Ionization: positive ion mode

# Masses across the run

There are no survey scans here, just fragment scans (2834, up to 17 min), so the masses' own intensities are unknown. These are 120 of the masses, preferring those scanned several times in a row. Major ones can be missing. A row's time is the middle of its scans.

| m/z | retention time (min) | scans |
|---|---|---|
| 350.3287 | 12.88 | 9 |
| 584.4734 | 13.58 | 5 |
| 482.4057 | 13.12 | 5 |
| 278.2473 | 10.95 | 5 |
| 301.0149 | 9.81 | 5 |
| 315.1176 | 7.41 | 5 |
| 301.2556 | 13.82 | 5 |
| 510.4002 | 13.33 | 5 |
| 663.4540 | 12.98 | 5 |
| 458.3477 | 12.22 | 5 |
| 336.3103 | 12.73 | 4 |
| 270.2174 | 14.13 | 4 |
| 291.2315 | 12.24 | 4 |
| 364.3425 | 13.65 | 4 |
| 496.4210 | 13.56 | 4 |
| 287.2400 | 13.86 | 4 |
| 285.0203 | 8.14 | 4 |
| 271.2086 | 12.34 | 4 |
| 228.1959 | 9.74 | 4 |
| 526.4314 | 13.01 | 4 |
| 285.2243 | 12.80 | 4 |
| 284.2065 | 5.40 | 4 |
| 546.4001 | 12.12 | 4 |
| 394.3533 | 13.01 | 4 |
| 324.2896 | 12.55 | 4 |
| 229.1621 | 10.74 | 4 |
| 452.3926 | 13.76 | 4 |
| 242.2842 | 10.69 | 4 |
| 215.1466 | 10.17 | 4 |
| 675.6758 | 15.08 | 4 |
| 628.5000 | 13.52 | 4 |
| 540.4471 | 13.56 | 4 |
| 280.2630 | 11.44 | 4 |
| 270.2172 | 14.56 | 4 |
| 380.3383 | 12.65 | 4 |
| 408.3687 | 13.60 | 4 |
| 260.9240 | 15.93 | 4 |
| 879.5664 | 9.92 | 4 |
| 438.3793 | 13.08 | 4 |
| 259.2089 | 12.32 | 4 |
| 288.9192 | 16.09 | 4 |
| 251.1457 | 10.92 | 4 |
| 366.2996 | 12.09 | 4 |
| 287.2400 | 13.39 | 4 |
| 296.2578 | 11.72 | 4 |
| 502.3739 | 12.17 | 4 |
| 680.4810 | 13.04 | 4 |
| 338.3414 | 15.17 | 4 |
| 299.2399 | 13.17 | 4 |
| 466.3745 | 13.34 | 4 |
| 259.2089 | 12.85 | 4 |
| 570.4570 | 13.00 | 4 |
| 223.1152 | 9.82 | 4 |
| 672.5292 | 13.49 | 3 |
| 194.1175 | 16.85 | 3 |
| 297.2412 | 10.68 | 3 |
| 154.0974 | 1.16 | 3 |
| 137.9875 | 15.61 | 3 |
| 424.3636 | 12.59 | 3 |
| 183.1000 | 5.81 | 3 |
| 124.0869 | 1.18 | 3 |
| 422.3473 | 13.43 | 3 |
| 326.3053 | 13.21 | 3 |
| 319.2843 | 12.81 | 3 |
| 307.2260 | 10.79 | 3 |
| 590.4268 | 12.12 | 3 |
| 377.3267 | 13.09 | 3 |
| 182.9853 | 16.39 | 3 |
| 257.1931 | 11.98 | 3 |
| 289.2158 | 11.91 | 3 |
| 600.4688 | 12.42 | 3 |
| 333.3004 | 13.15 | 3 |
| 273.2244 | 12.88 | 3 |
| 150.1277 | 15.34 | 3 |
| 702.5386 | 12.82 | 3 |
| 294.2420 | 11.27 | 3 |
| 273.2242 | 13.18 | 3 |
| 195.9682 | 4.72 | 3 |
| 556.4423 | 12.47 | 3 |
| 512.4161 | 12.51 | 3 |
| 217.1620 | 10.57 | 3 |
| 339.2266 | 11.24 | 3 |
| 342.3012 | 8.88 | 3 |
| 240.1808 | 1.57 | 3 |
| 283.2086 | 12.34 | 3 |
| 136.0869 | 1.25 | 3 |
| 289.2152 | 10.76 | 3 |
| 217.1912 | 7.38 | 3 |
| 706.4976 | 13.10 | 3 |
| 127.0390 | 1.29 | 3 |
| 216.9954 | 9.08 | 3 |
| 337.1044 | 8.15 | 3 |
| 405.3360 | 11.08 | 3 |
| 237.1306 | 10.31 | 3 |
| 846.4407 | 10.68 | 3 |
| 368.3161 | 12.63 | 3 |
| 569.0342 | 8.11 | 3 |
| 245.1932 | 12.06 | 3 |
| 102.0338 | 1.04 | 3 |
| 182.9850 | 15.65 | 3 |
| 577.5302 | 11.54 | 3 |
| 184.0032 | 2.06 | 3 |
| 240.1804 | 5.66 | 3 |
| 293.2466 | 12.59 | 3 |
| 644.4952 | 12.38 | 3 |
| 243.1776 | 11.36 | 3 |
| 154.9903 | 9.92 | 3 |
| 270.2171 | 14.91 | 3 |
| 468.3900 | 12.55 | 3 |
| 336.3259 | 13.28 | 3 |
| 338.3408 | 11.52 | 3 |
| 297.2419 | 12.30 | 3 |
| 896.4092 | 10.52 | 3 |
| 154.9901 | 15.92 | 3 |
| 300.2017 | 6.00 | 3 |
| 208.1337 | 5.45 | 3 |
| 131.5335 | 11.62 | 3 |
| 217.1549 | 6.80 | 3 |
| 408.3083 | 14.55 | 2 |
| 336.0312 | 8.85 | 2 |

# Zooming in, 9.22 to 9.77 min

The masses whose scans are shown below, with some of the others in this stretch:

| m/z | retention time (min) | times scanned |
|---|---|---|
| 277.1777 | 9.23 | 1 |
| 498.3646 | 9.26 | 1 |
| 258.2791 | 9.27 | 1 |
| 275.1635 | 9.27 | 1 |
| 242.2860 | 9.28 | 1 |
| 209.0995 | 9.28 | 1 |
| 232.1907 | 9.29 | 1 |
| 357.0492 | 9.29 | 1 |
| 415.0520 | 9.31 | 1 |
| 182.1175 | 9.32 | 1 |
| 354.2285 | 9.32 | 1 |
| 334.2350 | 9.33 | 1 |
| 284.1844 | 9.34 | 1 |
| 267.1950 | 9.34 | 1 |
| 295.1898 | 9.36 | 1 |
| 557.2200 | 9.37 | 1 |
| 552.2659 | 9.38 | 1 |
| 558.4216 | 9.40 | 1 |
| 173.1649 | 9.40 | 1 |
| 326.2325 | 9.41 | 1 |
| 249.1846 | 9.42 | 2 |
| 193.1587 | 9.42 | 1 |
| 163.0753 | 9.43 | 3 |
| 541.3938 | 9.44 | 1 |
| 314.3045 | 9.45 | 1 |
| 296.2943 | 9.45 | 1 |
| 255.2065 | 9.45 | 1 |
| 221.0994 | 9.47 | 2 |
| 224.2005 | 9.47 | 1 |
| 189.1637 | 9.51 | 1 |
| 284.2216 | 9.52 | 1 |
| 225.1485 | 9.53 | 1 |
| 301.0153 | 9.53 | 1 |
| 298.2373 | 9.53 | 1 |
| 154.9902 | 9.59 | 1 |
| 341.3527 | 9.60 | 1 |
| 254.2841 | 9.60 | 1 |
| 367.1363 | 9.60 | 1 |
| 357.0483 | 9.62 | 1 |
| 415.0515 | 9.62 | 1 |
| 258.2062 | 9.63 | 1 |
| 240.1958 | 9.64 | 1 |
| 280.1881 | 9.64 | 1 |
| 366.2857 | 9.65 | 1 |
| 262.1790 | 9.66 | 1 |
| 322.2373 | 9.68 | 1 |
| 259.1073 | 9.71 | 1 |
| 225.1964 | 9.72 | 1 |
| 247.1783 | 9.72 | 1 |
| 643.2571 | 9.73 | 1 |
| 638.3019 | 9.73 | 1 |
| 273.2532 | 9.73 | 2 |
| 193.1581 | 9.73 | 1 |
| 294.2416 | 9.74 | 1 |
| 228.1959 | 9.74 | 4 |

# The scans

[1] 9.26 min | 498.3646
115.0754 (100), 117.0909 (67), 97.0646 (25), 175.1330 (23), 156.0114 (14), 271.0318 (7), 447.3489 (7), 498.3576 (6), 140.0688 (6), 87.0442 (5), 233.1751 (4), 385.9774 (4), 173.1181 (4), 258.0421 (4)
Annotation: Ion C24H52NO9+, likely [M+NH4]+ of C24H48O9; structure open. Confidence 0.91.
Peak formulas, by exact mass: m/z 87.0442 C4H7O2+ | m/z 97.0646 C6H9O+ | m/z 115.0754 C6H11O2+ | m/z 117.0909 C6H13O2+ | m/z 175.1330 C9H19O3+ | m/z 233.1751 C12H25O4+

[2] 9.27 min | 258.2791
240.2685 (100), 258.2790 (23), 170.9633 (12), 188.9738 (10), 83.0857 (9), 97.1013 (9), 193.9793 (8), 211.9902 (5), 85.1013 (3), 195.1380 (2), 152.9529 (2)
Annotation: Ion C16H36NO+, likely [M+H]+ of C16H35NO; structure open. Confidence 0.96.
Peak formulas, by exact mass: m/z 83.0857 C6H11+ | m/z 97.1013 C7H13+ | m/z 240.2685 C16H34N+ loss of H2O | m/z 258.2790 C16H36NO+ precursor
Candidates for C16H35NO [M+H]+, with the chance of each: 12% 1-aminohexadecan-2-ol, CCCCCCCCCCCCCCC(O)CN | 88% other

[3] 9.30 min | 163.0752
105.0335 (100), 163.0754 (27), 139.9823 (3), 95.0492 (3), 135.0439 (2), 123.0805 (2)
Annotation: Composition C10H11O2+; not identified further. Confidence 1.00.
Peak formulas, by exact mass: m/z 105.0335 C7H5O+ loss of C3H6O | m/z 163.0754 C10H11O2+ precursor
Candidates for C10H10O2 [M+H]+, with the chance of each: 48% Allyl benzoate, C=CCOC(=O)c1ccccc1 | 17% Benzoylacetone, CC(=O)CC(=O)c1ccccc1 | 35% other

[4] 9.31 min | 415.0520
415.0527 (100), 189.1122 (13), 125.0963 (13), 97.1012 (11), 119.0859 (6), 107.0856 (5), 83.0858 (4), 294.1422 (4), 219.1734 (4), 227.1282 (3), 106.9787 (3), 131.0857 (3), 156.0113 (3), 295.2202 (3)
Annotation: Low-mass fragments fit 131.0857 C10H11+, 119.0859 C9H11+, 107.0856 C8H11+, 97.1012 C7H13+, 83.0858 C6H11+. No confident formula. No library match.

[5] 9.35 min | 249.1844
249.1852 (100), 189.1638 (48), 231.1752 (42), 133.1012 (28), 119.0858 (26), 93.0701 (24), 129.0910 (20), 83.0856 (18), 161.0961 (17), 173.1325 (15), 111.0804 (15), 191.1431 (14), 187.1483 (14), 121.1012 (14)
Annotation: Composition C16H25O2+; not identified further. Confidence 1.00.
Peak formulas, by exact mass: m/z 83.0856 C6H11+ | m/z 93.0701 C7H9+ | m/z 111.0804 C7H11O+ | m/z 119.0858 C9H11+ | m/z 121.1012 C9H13+ | m/z 129.0910 C7H13O2+ | m/z 133.1012 C10H13+ | m/z 161.0961 C11H13O+ loss of C5H12O | m/z 173.1325 C13H17+ loss of C3H8O2 | m/z 187.1483 C14H19+ loss of C2H6O2 | m/z 189.1638 C14H21+ loss of C2H4O2 | m/z 191.1431 C13H19O+ loss of C3H6O | m/z 231.1752 C16H23O+ loss of H2O | m/z 249.1852 C16H25O2+ precursor

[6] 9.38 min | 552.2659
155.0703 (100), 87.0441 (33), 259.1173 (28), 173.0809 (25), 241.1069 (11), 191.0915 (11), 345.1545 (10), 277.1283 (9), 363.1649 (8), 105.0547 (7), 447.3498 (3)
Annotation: [M+NH4]+ of C24H38O13, probably CC(O)CC(=O)OC(C)CC(=O)OC(C)CC(=O)OC(C)CC(=O)OC(C)CC(=O)OC(C)CC(=O)O. Confidence 0.76.
Peak formulas, by exact mass: m/z 87.0441 C4H7O2+ | m/z 105.0547 C4H9O3+ | m/z 155.0703 C8H11O3+ | m/z 173.0809 C8H13O4+ | m/z 191.0915 C8H15O5+ | m/z 241.1069 C12H17O5+ | m/z 259.1173 C12H19O6+ | m/z 277.1283 C12H21O7+ | m/z 345.1545 C16H25O8+ | m/z 363.1649 C16H27O9+
Candidates for C24H38O13 [M+NH4]+, with the chance of each: 76% CC(O)CC(=O)OC(C)CC(=O)OC(C)CC(=O)OC(C)CC(=O)OC(C)CC(=O)OC(C)CC(=O)O | 24% other

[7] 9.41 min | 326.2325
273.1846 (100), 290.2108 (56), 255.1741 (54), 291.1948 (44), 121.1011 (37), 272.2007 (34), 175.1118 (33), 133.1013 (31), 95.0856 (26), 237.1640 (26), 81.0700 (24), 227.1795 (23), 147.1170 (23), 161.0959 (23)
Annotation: Composition C18H32NO4+; not identified further. Confidence 0.99.
Peak formulas, by exact mass: m/z 81.0700 C6H9+ | m/z 95.0856 C7H11+ | m/z 121.1011 C9H13+ | m/z 133.1013 C10H13+ | m/z 147.1170 C11H15+ | m/z 161.0959 C11H13O+ | m/z 175.1118 C12H15O+ | m/z 227.1795 C17H23+ | m/z 237.1640 C18H21+ | m/z 255.1741 C18H23O+ | m/z 272.2007 C18H26NO+ loss of 3 H2O | m/z 273.1846 C18H25O2+ loss of 2 H2O + NH3 | m/z 290.2108 C18H28NO2+ loss of 2 H2O | m/z 291.1948 C18H27O3+ loss of H2O + NH3

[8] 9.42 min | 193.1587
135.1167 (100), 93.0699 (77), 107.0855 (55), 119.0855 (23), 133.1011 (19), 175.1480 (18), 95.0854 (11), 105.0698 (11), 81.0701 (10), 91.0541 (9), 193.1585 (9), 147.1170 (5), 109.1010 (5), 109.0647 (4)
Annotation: Composition C13H21O+; not identified further. Confidence 1.00.
Peak formulas, by exact mass: m/z 81.0701 C6H9+ | m/z 91.0541 C7H7+ | m/z 93.0699 C7H9+ | m/z 95.0854 C7H11+ loss of C6H10O | m/z 105.0698 C8H9+ loss of C5H12O | m/z 107.0855 C8H11+ loss of C5H10O | m/z 109.0647 C7H9O+ loss of C6H12 | m/z 109.1010 C8H13+ loss of C5H8O | m/z 119.0855 C9H11+ loss of C4H10O | m/z 133.1011 C10H13+ loss of C3H8O | m/z 135.1167 C10H15+ loss of C3H6O | m/z 147.1170 C11H15+ loss of C2H6O | m/z 175.1480 C13H19+ loss of H2O | m/z 193.1585 C13H21O+ precursor

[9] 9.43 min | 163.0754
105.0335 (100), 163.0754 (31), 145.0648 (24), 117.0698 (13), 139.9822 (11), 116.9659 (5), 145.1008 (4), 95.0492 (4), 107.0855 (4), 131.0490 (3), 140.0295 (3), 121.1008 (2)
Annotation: Composition C10H11O2+; not identified further. Confidence 1.00.
Peak formulas, by exact mass: m/z 105.0335 C7H5O+ loss of C3H6O | m/z 117.0698 C9H9+ loss of CH2O2 | m/z 145.0648 C10H9O+ loss of H2O | m/z 163.0754 C10H11O2+ precursor

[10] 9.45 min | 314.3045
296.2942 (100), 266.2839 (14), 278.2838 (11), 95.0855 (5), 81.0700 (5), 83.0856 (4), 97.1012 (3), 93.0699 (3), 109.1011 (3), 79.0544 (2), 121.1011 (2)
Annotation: Ion C19H40NO2+, likely [M+H]+ of C19H39NO2; structure open. Confidence 0.97.
Peak formulas, by exact mass: m/z 81.0700 C6H9+ | m/z 95.0855 C7H11+ | m/z 266.2839 C18H36N+ loss of CH4O2 | m/z 278.2838 C19H36N+ loss of 2 H2O | m/z 296.2942 C19H38NO+ loss of H2O

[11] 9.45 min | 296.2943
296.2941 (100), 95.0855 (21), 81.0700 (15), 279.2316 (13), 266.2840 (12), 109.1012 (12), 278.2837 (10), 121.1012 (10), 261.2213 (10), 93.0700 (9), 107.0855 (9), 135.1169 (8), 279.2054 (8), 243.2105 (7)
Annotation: Composition C19H38NO+; not identified further. Confidence 0.98.
Peak formulas, by exact mass: m/z 81.0700 C6H9+ | m/z 93.0700 C7H9+ | m/z 95.0855 C7H11+ | m/z 107.0855 C8H11+ | m/z 109.1012 C8H13+ | m/z 121.1012 C9H13+ | m/z 135.1169 C10H15+ | m/z 266.2840 C18H36N+ loss of CH2O | m/z 278.2837 C19H36N+ loss of H2O | m/z 296.2941 C19H38NO+ precursor

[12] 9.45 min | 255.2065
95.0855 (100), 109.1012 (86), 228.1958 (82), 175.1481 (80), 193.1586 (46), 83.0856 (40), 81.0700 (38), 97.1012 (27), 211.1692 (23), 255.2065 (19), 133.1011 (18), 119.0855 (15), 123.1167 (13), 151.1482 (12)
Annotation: Composition C14H27N2O2+; not identified further. Confidence 0.95.
Peak formulas, by exact mass: m/z 81.0700 C6H9+ | m/z 83.0856 C6H11+ | m/z 95.0855 C7H11+ | m/z 97.1012 C7H13+ | m/z 109.1012 C8H13+ | m/z 119.0855 C9H11+ | m/z 123.1167 C9H15+ | m/z 133.1011 C10H13+ | m/z 151.1482 C11H19+ | m/z 175.1481 C13H19+ | m/z 193.1586 C13H21O+ loss of CH6N2O | m/z 211.1692 C13H23O2+ loss of CH4N2 | m/z 228.1958 C13H26NO2+ loss of HCN | m/z 255.2065 C14H27N2O2+ precursor

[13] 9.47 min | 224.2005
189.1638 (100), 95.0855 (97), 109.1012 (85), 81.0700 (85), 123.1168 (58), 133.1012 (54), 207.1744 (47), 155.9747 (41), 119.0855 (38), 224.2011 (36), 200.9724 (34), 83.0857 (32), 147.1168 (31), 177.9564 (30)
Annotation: Composition C14H26NO+; not identified further. Confidence 0.98.
Peak formulas, by exact mass: m/z 81.0700 C6H9+ | m/z 83.0857 C6H11+ | m/z 95.0855 C7H11+ | m/z 109.1012 C8H13+ | m/z 119.0855 C9H11+ | m/z 123.1168 C9H15+ | m/z 147.1168 C11H15+ | m/z 189.1638 C14H21+ loss of H2O + NH3 | m/z 207.1744 C14H23O+ loss of NH3 | m/z 224.2011 C14H26NO+ precursor

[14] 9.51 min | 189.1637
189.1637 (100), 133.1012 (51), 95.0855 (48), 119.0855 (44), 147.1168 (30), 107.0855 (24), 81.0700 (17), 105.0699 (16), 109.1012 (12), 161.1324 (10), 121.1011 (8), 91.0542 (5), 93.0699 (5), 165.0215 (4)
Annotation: Composition C14H21+; not identified further. Confidence 1.00.
Peak formulas, by exact mass: m/z 81.0700 C6H9+ | m/z 91.0542 C7H7+ loss of C7H14 | m/z 93.0699 C7H9+ loss of C7H12 | m/z 95.0855 C7H11+ loss of C7H10 | m/z 105.0699 C8H9+ loss of C6H12 | m/z 107.0855 C8H11+ loss of C6H10 | m/z 109.1012 C8H13+ loss of C6H8 | m/z 119.0855 C9H11+ loss of C5H10 | m/z 121.1011 C9H13+ loss of C5H8 | m/z 133.1012 C10H13+ loss of C4H8 | m/z 147.1168 C11H15+ loss of C3H6 | m/z 161.1324 C12H17+ loss of C2H4 | m/z 189.1637 C14H21+ precursor

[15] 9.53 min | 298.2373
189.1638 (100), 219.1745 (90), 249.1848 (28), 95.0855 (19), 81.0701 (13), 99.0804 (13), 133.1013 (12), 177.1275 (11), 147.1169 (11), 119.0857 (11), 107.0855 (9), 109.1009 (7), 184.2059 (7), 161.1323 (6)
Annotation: Ion C17H32NO3+, likely [M+NH4]+ of C17H28O3; structure open. Confidence 0.96.
Peak formulas, by exact mass: m/z 81.0701 C6H9+ | m/z 95.0855 C7H11+ | m/z 99.0804 C6H11O+ | m/z 107.0855 C8H11+ | m/z 109.1009 C8H13+ | m/z 119.0857 C9H11+ | m/z 133.1013 C10H13+ | m/z 147.1169 C11H15+ | m/z 161.1323 C12H17+ | m/z 184.2059 C12H26N+ | m/z 189.1638 C14H21+ | m/z 219.1745 C15H23O+ | m/z 249.1848 C16H25O2+

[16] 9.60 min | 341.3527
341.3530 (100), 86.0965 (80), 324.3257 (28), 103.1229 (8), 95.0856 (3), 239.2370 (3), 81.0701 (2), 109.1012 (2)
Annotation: Ion C21H45N2O+, likely [M+H]+ of C21H44N2O; structure open. Confidence 0.99.
Peak formulas, by exact mass: m/z 86.0965 C5H12N+ | m/z 103.1229 C5H15N2+ | m/z 324.3257 C21H42NO+ loss of NH3 | m/z 341.3530 C21H45N2O+ precursor
Candidates for C21H44N2O [M+H]+, with the chance of each: 11% N-(5-aminopentyl)hexadecanamide, CCCCCCCCCCCCCCCC(=O)NCCCCCN (in silico) | 89% other

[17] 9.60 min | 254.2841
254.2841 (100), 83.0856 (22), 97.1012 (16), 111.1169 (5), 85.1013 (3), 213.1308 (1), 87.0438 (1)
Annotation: Composition C17H36N+; not identified further. Confidence 1.00.
Peak formulas, by exact mass: m/z 83.0856 C6H11+ | m/z 85.1013 C6H13+ | m/z 97.1012 C7H13+ | m/z 111.1169 C8H15+ | m/z 254.2841 C17H36N+ precursor

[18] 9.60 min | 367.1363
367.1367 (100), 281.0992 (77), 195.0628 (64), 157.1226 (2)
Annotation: Composition C16H24NaO8+; not identified further. Confidence 0.97.
Peak formulas, by exact mass: m/z 195.0628 C8H12NaO4+ | m/z 281.0992 C12H18NaO6+ loss of C4H6O2 | m/z 367.1367 C16H24NaO8+ precursor

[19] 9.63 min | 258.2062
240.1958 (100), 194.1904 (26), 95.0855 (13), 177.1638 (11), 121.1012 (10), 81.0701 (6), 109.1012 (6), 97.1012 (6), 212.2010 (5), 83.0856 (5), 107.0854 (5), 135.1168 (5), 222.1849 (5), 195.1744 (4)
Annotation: Ion C14H28NO3+, likely [M+H]+ of C14H27NO3; structure open. Confidence 1.00.
Peak formulas, by exact mass: m/z 81.0701 C6H9+ | m/z 83.0856 C6H11+ | m/z 95.0855 C7H11+ | m/z 97.1012 C7H13+ | m/z 107.0854 C8H11+ | m/z 109.1012 C8H13+ | m/z 121.1012 C9H13+ | m/z 135.1168 C10H15+ | m/z 177.1638 C13H21+ | m/z 194.1904 C13H24N+ loss of CH2O2 + H2O | m/z 195.1744 C13H23O+ loss of CH5NO2 | m/z 212.2010 C13H26NO+ loss of CH2O2 | m/z 222.1849 C14H24NO+ loss of 2 H2O | m/z 240.1958 C14H26NO2+ loss of H2O
Candidates for C14H27NO3 [M+H]+, with the chance of each: 12% 14-amino-14-oxotetradecanoic acid, NC(=O)CCCCCCCCCCCCC(=O)O (in silico) | 6% 14-amino-7-oxotetradecanoic acid, NCCCCCCCC(=O)CCCCCC(=O)O | 82% other

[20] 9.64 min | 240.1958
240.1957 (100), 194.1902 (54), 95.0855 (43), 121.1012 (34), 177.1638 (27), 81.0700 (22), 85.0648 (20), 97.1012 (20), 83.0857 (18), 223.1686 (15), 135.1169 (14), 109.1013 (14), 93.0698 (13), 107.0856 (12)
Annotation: Elutes with scan 19, and together they fit one molecule, C14H27NO3, as [M+H]+ there and [M+H-H2O]+ here. That would make the ion C14H26NO2+.
Peak formulas, by exact mass: m/z 81.0700 C6H9+ | m/z 83.0857 C6H11+ | m/z 85.0648 C5H9O+ | m/z 93.0698 C7H9+ | m/z 95.0855 C7H11+ | m/z 97.1012 C7H13+ | m/z 107.0856 C8H11+ | m/z 109.1013 C8H13+ | m/z 121.1012 C9H13+ | m/z 135.1169 C10H15+ | m/z 177.1638 C13H21+ loss of CH5NO2 | m/z 194.1902 C13H24N+ loss of CH2O2 | m/z 223.1686 C14H23O2+ loss of NH3 | m/z 240.1957 C14H26NO2+ precursor

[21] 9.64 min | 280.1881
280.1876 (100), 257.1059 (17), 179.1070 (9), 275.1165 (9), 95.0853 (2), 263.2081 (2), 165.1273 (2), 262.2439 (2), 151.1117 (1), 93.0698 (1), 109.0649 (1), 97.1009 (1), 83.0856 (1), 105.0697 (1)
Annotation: Comes out with scan 19, and together they fit one molecule, C14H27NO3, as [M+H]+ there and [M+Na]+ here. The ion is then C14H27NNaO3+.

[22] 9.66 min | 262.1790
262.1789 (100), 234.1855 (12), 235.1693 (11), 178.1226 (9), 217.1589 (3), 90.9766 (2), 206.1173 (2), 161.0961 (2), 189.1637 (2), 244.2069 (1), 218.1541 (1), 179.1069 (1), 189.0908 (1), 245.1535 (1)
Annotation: Composition C14H25NNaO2+; not identified further. Another ion of the same compound would help confirm this.

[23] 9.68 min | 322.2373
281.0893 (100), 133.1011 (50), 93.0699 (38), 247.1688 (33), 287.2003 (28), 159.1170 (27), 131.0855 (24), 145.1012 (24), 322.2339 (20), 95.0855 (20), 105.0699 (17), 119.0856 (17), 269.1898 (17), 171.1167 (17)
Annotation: Composition C19H32NO3+; not identified further. Confidence 0.99.
Peak formulas, by exact mass: m/z 93.0699 C7H9+ | m/z 95.0855 C7H11+ | m/z 105.0699 C8H9+ | m/z 119.0856 C9H11+ | m/z 131.0855 C10H11+ | m/z 133.1011 C10H13+ | m/z 145.1012 C11H13+ | m/z 159.1170 C12H15+ | m/z 171.1167 C13H15+ | m/z 247.1688 C16H23O2+ loss of C3H9NO | m/z 269.1898 C19H25O+ loss of 2 H2O + NH3 | m/z 287.2003 C19H27O2+ loss of H2O + NH3 | m/z 322.2339 C19H32NO3+ precursor

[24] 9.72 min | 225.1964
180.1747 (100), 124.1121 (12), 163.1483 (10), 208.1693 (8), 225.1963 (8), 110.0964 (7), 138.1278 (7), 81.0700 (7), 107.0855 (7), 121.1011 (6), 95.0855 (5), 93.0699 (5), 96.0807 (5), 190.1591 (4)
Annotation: Ion C13H25N2O+, likely [M+H]+ of C13H24N2O; structure open. Confidence 0.73.
Peak formulas, by exact mass: m/z 81.0700 C6H9+ | m/z 93.0699 C7H9+ | m/z 95.0855 C7H11+ | m/z 96.0807 C6H10N+ | m/z 107.0855 C8H11+ | m/z 110.0964 C7H12N+ | m/z 121.1011 C9H13+ | m/z 124.1121 C8H14N+ | m/z 138.1278 C9H16N+ loss of C4H9NO | m/z 163.1483 C12H19+ loss of CH6N2O | m/z 180.1747 C12H22N+ loss of CH3NO | m/z 190.1591 C13H20N+ loss of H2O + NH3 | m/z 208.1693 C13H22NO+ loss of NH3 | m/z 225.1963 C13H25N2O+ precursor

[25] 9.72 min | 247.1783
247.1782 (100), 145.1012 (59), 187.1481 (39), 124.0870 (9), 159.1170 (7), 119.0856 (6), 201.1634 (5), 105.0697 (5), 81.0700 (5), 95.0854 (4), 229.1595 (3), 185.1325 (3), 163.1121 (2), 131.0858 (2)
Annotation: Comes out with scan 24, and together they fit one molecule, C13H24N2O, as [M+H]+ there and [M+Na]+ here. So this ion is probably C13H24N2NaO+.
Peak formulas, by exact mass: m/z 81.0700 C6H9+ | m/z 95.0854 C7H11+ | m/z 105.0697 C8H9+ | m/z 119.0856 C9H11+ | m/z 145.1012 C11H13+ | m/z 159.1170 C12H15+ | m/z 247.1782 C13H24N2NaO+ precursor

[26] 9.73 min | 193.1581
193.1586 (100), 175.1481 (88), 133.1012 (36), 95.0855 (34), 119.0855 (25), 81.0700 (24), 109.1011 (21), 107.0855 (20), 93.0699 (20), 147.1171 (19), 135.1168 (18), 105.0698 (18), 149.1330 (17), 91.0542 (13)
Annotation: Composition C13H21O+; not identified further. Possibly formed in the source. Confidence 1.00.
Peak formulas, by exact mass: m/z 81.0700 C6H9+ | m/z 91.0542 C7H7+ | m/z 93.0699 C7H9+ | m/z 95.0855 C7H11+ loss of C6H10O | m/z 105.0698 C8H9+ loss of C5H12O | m/z 107.0855 C8H11+ loss of C5H10O | m/z 109.1011 C8H13+ loss of C5H8O | m/z 119.0855 C9H11+ loss of C4H10O | m/z 133.1012 C10H13+ loss of C3H8O | m/z 135.1168 C10H15+ loss of C3H6O | m/z 147.1171 C11H15+ loss of C2H6O | m/z 149.1330 C11H17+ loss of C2H4O | m/z 175.1481 C13H19+ loss of H2O | m/z 193.1586 C13H21O+ precursor

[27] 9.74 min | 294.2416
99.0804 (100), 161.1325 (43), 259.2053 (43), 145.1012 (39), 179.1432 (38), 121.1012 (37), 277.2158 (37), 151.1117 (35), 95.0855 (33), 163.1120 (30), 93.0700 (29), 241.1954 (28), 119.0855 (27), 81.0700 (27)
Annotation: Composition C18H32NO2+; not identified further. Confidence 0.98.
Peak formulas, by exact mass: m/z 81.0700 C6H9+ | m/z 93.0700 C7H9+ | m/z 95.0855 C7H11+ | m/z 99.0804 C6H11O+ | m/z 119.0855 C9H11+ | m/z 121.1012 C9H13+ | m/z 145.1012 C11H13+ | m/z 151.1117 C10H15O+ | m/z 161.1325 C12H17+ | m/z 163.1120 C11H15O+ | m/z 179.1432 C12H19O+ | m/z 241.1954 C18H25+ loss of 2 H2O + NH3 | m/z 259.2053 C18H27O+ loss of H2O + NH3 | m/z 277.2158 C18H29O2+ loss of NH3

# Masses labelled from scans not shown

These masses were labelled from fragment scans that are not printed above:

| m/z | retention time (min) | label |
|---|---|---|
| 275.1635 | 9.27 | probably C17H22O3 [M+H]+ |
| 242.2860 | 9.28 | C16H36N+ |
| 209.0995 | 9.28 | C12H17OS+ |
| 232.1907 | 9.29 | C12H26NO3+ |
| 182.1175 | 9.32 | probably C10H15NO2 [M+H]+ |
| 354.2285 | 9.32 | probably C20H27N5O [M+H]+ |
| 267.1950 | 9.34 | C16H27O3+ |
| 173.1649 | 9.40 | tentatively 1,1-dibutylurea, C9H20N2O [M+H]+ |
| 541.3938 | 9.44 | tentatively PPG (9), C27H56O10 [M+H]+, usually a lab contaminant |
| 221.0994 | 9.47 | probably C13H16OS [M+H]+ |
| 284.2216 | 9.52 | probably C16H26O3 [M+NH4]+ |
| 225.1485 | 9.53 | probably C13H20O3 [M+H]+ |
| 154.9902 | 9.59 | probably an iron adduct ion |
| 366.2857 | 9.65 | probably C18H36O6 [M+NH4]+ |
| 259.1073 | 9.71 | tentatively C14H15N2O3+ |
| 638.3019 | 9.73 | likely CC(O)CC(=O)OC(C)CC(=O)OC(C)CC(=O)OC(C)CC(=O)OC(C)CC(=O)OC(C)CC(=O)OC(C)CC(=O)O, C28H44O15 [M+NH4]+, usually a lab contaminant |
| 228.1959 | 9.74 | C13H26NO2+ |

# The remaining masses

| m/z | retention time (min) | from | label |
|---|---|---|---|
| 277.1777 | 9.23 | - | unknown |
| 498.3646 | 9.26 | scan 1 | probably C24H48O9 [M+NH4]+ |
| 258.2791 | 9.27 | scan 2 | probably C16H35NO [M+H]+ |
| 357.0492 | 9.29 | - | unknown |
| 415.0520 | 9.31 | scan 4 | unknown |
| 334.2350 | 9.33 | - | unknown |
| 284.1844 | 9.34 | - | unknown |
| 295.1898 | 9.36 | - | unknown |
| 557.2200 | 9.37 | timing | probably [M+Na]+ of the molecule that gives 552.2659 (C24H38O13), usually a lab contaminant |
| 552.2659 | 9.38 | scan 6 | likely CC(O)CC(=O)OC(C)CC(=O)OC(C)CC(=O)OC(C)CC(=O)OC(C)CC(=O)OC(C)CC(=O)O, C24H38O13 [M+NH4]+, usually a lab contaminant |
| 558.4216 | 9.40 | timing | probably [M+NH4]+ of the molecule that gives 541.3938 (tentatively PPG (9)), usually a lab contaminant |
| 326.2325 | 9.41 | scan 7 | C18H32NO4+ |
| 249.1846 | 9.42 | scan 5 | C16H25O2+ |
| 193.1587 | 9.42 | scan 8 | C13H21O+ |
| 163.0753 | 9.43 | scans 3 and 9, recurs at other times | C10H11O2+ (perhaps background, or a peak's tail) |
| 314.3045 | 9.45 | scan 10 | probably C19H39NO2 [M+H]+ |
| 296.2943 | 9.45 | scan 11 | C19H38NO+ |
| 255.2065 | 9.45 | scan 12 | C14H27N2O2+ |
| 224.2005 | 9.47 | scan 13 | C14H26NO+ |
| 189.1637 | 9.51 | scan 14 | C14H21+ |
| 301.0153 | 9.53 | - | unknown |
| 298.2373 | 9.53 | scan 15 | probably C17H28O3 [M+NH4]+ |
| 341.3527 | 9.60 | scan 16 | probably C21H44N2O [M+H]+ |
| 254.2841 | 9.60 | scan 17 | C17H36N+ |
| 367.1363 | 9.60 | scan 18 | C16H24NaO8+ |
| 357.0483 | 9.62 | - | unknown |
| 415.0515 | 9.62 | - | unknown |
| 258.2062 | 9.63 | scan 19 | probably C14H27NO3 [M+H]+ |
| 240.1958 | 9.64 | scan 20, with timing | probably [M+H-H2O]+ of the molecule that gives 258.2062 (C14H27NO3) |
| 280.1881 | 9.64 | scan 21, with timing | probably [M+Na]+ of the molecule that gives 258.2062 (C14H27NO3) |
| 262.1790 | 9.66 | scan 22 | probably C14H25NNaO2+ |
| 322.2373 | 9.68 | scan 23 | C19H32NO3+ |
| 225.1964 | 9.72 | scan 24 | probably C13H24N2O [M+H]+ |
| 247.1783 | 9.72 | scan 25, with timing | probably [M+Na]+ of the molecule that gives 225.1964 (C13H24N2O) |
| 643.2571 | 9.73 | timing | probably [M+Na]+ of the molecule that gives 638.3019 (C28H44O15), usually a lab contaminant |
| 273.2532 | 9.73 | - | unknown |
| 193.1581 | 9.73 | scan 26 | C13H21O+ |
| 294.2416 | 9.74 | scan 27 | C18H32NO2+ |

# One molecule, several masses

- At 9.38 min, 2 masses probably come from one molecule, likely CC(O)CC(=O)OC(C)CC(=O)OC(C)CC(=O)OC(C)CC(=O)OC(C)CC(=O)OC(C)CC(=O)O (C24H38O13), usually a lab contaminant: 552.2659 [M+NH4]+ and 557.2200 [M+Na]+.
- At 9.44 min, 2 masses probably come from one molecule, tentatively PPG (9) (C27H56O10), usually a lab contaminant: 541.3938 [M+H]+ and 558.4216 [M+NH4]+.
- At 9.63 min, 3 masses probably come from one molecule, C14H27NO3: 258.2062 [M+H]+, 280.1881 [M+Na]+ and 240.1958 [M+H-H2O]+.
- At 9.72 min, 2 masses probably come from one molecule, C13H24N2O: 225.1964 [M+H]+ and 247.1783 [M+Na]+.
- At 9.73 min, 2 masses probably come from one molecule, likely CC(O)CC(=O)OC(C)CC(=O)OC(C)CC(=O)OC(C)CC(=O)OC(C)CC(=O)OC(C)CC(=O)OC(C)CC(=O)O (C28H44O15), usually a lab contaminant: 638.3019 [M+NH4]+ and 643.2571 [M+Na]+.